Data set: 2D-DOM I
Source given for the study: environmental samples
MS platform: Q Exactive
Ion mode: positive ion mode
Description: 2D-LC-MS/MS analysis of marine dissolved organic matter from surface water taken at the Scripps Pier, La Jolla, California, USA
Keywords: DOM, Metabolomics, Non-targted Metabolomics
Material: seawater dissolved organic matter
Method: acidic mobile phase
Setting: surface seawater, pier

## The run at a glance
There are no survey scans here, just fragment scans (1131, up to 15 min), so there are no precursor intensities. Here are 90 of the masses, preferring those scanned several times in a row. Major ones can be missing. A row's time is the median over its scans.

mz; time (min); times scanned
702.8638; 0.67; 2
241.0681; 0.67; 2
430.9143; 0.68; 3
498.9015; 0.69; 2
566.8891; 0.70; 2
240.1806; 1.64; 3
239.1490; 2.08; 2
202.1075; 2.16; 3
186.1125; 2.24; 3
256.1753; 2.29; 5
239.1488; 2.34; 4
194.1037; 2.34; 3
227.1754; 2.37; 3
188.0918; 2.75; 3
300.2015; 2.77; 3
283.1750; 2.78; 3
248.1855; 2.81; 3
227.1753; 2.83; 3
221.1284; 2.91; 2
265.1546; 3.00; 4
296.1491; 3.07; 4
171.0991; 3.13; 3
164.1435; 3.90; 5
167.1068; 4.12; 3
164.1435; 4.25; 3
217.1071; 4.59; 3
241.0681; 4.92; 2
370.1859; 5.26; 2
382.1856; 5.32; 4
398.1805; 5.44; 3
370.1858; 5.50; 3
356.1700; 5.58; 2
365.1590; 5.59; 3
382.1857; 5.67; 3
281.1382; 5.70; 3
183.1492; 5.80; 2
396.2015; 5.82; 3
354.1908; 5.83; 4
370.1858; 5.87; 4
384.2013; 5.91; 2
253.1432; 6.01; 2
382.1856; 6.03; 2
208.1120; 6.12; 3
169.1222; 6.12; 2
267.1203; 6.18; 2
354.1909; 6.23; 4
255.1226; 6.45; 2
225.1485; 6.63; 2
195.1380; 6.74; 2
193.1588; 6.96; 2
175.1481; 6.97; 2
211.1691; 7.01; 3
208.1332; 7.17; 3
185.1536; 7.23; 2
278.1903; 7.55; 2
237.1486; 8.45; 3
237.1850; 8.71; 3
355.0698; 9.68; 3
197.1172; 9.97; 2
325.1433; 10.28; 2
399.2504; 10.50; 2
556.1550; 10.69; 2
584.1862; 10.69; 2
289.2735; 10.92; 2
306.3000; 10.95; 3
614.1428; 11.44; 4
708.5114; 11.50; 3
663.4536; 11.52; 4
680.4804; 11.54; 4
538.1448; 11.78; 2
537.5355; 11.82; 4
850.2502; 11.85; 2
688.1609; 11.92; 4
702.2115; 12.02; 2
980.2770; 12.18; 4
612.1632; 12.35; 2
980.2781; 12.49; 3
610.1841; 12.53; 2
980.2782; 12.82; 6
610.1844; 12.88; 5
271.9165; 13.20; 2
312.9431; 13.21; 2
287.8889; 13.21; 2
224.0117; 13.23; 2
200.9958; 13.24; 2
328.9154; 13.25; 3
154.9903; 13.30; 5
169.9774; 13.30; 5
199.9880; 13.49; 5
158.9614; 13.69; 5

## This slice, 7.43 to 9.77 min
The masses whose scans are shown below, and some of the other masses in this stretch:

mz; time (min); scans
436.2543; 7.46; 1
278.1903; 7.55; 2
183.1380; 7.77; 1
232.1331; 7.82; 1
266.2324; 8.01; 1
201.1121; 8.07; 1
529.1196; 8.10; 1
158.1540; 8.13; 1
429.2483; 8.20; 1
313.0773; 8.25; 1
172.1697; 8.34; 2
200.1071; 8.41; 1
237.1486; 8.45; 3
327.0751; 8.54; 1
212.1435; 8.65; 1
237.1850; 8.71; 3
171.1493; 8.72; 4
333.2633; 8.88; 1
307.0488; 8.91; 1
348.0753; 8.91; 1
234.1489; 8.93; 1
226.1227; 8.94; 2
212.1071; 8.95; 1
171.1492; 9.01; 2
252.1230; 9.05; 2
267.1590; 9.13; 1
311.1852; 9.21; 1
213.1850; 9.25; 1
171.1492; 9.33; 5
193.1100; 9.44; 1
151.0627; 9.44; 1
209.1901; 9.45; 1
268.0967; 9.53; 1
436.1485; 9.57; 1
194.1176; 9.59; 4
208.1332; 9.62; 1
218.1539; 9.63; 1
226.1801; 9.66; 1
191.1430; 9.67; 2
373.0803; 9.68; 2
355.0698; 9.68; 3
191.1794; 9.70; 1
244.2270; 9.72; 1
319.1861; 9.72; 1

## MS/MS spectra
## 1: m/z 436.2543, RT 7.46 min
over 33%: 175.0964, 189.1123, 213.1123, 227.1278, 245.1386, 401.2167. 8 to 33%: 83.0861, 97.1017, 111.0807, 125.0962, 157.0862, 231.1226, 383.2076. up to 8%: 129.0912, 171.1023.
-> Composition C20H38NO9+; not identified further.
Peaks: m/z 383.2076 C20H31O7+ (2 H2O + NH3 lost); m/z 245.1386 C12H21O5+; m/z 231.1226 C11H19O5+; m/z 227.1278 C12H19O4+; m/z 213.1123 C11H17O4+; m/z 189.1123 C9H17O4+; m/z 175.0964 C8H15O4+; m/z 171.1023 C9H15O3+; m/z 157.0862 C8H13O3+; m/z 129.0912 C7H13O2+; m/z 125.0962 C8H13O+; m/z 111.0807 C7H11O+; m/z 97.1017 C7H13+; m/z 83.0861 C6H11+

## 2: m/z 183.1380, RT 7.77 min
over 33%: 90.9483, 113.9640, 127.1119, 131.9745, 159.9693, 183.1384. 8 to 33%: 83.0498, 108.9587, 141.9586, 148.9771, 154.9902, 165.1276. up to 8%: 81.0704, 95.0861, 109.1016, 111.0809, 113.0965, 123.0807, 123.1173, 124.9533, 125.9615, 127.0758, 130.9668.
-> C11H19O2+; most likely C11H18O2 as [M+H]+. No structure assigned. Much of the strong signal is not assigned to this ion.

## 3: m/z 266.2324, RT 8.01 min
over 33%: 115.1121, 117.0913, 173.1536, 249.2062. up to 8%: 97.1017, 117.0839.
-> Likely Tri(propylene glycol) butyl ether, CCCCOCC(C)OCC(C)OCC(C)O (C13H28O4, [M+NH4]+).
Peaks: m/z 249.2062 C13H29O4+ (NH3 lost); m/z 173.1536 C10H21O2+ (*C(C)COC(C)COCCCC); m/z 117.0913 C6H13O2+ (*CC(C)OCC(C)O); m/z 115.1121 C7H15O+ (*C(C)COCCCC); m/z 97.1017 C7H13+
Structure candidates for C13H28O4 [M+NH4]+, most likely first: Tri(propylene glycol) butyl ether, CCCCOCC(C)OCC(C)OCC(C)O, p=0.71; 3-[3-(3-butoxypropoxy)propoxy]propan-1-ol, CCCCOCCCOCCCOCCCO, p=0.08; not listed, p=0.21

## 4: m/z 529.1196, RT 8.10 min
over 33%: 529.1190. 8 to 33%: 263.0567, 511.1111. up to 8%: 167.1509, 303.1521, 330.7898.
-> Ranked ion formulas (unconfirmed): C26H26ClN2O6S+, score 0.13. Losses from the precursor: H2O to 511.1111.

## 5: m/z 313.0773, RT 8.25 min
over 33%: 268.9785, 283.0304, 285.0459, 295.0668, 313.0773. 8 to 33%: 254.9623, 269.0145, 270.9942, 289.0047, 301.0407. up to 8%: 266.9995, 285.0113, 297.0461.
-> Losses from the precursor: H2O to 295.0668, C2H4 to 285.0459.

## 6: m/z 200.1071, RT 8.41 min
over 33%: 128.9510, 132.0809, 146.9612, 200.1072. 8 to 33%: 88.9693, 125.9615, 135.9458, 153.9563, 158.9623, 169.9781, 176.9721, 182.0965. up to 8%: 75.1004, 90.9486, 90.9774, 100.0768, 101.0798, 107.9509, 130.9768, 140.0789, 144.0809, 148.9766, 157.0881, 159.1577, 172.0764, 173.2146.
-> Best ion formula, uncertain: C13H14NO+. This spectrum alone may not be enough to confirm it.

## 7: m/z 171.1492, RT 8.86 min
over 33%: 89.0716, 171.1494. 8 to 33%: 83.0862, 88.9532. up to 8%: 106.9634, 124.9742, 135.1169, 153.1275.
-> C9H19N2O+; most likely C9H18N2O as [M+H]+. No structure assigned.
Peaks: m/z 171.1494 precursor; m/z 89.0716 C3H9N2O+ (C6H10 lost); m/z 83.0862 C6H11+ (C3H8N2O lost)

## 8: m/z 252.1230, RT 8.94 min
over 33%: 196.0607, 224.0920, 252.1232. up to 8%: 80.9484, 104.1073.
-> Composition C13H18NO4+; not identified further.
Peaks: m/z 252.1232 precursor; m/z 224.0920 C11H14NO4+ (C2H4 lost); m/z 196.0607 C9H10NO4+ (C4H8 lost); m/z 104.1073 C5H14NO+

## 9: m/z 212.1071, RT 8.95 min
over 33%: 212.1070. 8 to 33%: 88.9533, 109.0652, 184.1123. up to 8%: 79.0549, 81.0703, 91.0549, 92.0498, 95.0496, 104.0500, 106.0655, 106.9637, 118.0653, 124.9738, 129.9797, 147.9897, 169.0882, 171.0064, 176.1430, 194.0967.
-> C14H14NO+; most likely C14H13NO as [M+H]+. No structure assigned.
Peaks: m/z 212.1070 precursor; m/z 194.0967 C14H12N+ (H2O lost); m/z 184.1123 C13H14N+ (CO lost); m/z 169.0882 C12H11N+•; m/z 118.0653 C8H8N+ (C6H6O lost); m/z 109.0652 C7H9O+; m/z 106.0655 C7H8N+; m/z 104.0500 C7H6N+; m/z 95.0496 C6H7O+; m/z 92.0498 C6H6N+; m/z 91.0549 C7H7+; m/z 81.0703 C6H9+; m/z 79.0549 C6H7+

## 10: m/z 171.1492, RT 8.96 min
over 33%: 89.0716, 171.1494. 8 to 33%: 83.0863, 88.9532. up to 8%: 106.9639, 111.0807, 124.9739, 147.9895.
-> C9H19N2O+; most likely C9H18N2O as [M+H]+. No structure assigned.
Peaks: m/z 171.1494 precursor; m/z 111.0807 C7H11O+ (C2H8N2 lost); m/z 89.0716 C3H9N2O+ (C6H10 lost); m/z 83.0863 C6H11+ (C3H8N2O lost)
Structure candidates for C9H18N2O [M+H]+, most likely first: 2-amino-N-cyclohexylpropanamide, CC(N)C(=O)NC1CCCCC1, p=0.14; 1-Cyclohexyl-3-ethylurea, CCNC(=O)NC1CCCCC1, p=0.06; not listed, p=0.80

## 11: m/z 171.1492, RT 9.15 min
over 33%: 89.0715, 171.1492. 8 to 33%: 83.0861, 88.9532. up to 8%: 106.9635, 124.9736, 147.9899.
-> C9H19N2O+; most likely C9H18N2O as [M+H]+. No structure assigned.
Peaks: m/z 171.1492 precursor; m/z 89.0715 C3H9N2O+ (C6H10 lost); m/z 83.0861 C6H11+ (C3H8N2O lost)
Structure candidates for C9H18N2O [M+H]+, most likely first: 2-amino-N-cyclohexylpropanamide, CC(N)C(=O)NC1CCCCC1, p=0.14; 1-Cyclohexyl-3-ethylurea, CCNC(=O)NC1CCCCC1, p=0.06; not listed, p=0.80

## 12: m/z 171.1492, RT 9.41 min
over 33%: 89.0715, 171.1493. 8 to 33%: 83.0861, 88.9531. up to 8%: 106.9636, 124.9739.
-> C9H19N2O+; most likely C9H18N2O as [M+H]+. No structure assigned.
Peaks: m/z 171.1493 precursor; m/z 89.0715 C3H9N2O+ (C6H10 lost); m/z 83.0861 C6H11+ (C3H8N2O lost)

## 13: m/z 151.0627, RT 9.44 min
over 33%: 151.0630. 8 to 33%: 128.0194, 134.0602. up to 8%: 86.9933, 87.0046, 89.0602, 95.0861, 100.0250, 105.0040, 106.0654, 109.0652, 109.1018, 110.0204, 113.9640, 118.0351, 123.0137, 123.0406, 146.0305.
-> Low-mass fragments fit 109.0652 C7H9O+, 106.0654 C7H8N+, 89.0602 C4H9O2+.

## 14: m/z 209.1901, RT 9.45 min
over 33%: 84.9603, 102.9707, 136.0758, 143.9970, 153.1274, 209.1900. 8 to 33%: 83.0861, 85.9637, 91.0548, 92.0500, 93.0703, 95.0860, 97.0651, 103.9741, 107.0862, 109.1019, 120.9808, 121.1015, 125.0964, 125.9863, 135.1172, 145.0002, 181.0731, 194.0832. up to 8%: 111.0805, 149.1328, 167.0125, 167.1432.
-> Composition C14H25O+; not identified further.

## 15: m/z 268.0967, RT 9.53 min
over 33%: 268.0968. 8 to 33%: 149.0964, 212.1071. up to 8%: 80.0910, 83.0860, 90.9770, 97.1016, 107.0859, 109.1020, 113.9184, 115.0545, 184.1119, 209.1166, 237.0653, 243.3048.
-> Best ion formula, uncertain: C16H14NO3+.

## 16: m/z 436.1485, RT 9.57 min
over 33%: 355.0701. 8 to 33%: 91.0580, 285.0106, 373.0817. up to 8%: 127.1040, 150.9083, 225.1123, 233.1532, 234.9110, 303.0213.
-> Reads as siloxane background ion.

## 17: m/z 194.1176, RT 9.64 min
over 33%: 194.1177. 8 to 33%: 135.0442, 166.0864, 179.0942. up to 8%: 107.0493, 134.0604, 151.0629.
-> Composition C11H16NO2+; not identified further.
Peaks: m/z 194.1177 precursor; m/z 179.0942 C10H13NO2+•; m/z 166.0864 C9H12NO2+ (C2H4 lost); m/z 151.0629 C8H9NO2+•; m/z 135.0442 C8H7O2+ (C3H9N lost); m/z 134.0604 C8H8NO+ (C3H8O lost); m/z 107.0493 C7H7O+ (C4H9NO lost)
Structure candidates, most likely first: Ethyl 4-(dimethylamino)benzoate, CCOC(=O)c1ccc(N(C)C)cc1 as [M+H]+, p=0.24; 2-ethoxy-4-[1-hydroxy-2-(methylamino)ethyl]phenol, CCOc1cc(C(O)CNC)ccc1O as [M+H-H2O]+, p=0.07; not listed, p=0.69

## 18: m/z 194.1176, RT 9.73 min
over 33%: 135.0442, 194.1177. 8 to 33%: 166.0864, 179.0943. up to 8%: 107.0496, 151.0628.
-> Composition C11H16NO2+; not identified further.
Peaks: m/z 194.1177 precursor; m/z 179.0943 C10H13NO2+•; m/z 166.0864 C9H12NO2+ (C2H4 lost); m/z 151.0628 C8H9NO2+•; m/z 135.0442 C8H7O2+ (C3H9N lost); m/z 107.0496 C7H7O+ (C4H9NO lost)
Structure candidates, most likely first: Ethyl 4-(dimethylamino)benzoate, CCOC(=O)c1ccc(N(C)C)cc1 as [M+H]+, p=0.24; 2-ethoxy-4-[1-hydroxy-2-(methylamino)ethyl]phenol, CCOc1cc(C(O)CNC)ccc1O as [M+H-H2O]+, p=0.07; not listed, p=0.69

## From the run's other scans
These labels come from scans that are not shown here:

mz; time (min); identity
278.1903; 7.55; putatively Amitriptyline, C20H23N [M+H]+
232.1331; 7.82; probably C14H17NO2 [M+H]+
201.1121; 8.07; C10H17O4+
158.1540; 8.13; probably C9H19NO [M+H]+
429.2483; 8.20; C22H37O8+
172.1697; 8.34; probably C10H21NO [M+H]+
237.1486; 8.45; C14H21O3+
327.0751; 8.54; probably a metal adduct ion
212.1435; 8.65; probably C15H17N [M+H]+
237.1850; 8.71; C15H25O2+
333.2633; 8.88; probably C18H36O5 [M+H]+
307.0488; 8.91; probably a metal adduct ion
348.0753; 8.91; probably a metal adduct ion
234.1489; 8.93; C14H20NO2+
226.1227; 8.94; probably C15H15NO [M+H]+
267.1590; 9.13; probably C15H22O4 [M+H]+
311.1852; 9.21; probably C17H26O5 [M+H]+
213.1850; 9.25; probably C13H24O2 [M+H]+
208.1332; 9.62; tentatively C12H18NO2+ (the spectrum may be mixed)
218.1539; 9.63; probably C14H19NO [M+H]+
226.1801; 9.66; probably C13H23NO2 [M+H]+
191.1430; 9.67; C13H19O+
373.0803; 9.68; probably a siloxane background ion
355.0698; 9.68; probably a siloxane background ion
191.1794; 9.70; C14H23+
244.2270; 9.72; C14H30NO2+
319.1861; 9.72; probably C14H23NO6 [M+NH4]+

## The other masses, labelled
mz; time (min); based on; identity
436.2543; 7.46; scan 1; C20H38NO9+
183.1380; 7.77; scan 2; probably C11H18O2 [M+H]+ (the spectrum may be mixed)
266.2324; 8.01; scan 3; likely Tri(propylene glycol) butyl ether, C13H28O4 [M+NH4]+, usually a lab contaminant
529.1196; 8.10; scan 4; unassigned
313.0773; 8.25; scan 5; unassigned
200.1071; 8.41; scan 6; tentatively C13H14NO+
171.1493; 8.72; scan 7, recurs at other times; probably C9H18N2O [M+H]+ (perhaps background, or a peak's tail)
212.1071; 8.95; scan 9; probably C14H13NO [M+H]+
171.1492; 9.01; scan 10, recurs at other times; probably C9H18N2O [M+H]+ (perhaps background, or a peak's tail)
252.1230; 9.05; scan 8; C13H18NO4+
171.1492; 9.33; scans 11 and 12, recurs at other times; probably C9H18N2O [M+H]+ (perhaps background, or a peak's tail)
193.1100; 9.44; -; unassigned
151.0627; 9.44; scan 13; unassigned
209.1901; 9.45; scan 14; probably C14H25O+
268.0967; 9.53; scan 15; tentatively C16H14NO3+
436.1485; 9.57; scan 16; probably a siloxane background ion
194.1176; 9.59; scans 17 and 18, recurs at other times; C11H16NO2+ (perhaps background, or a peak's tail)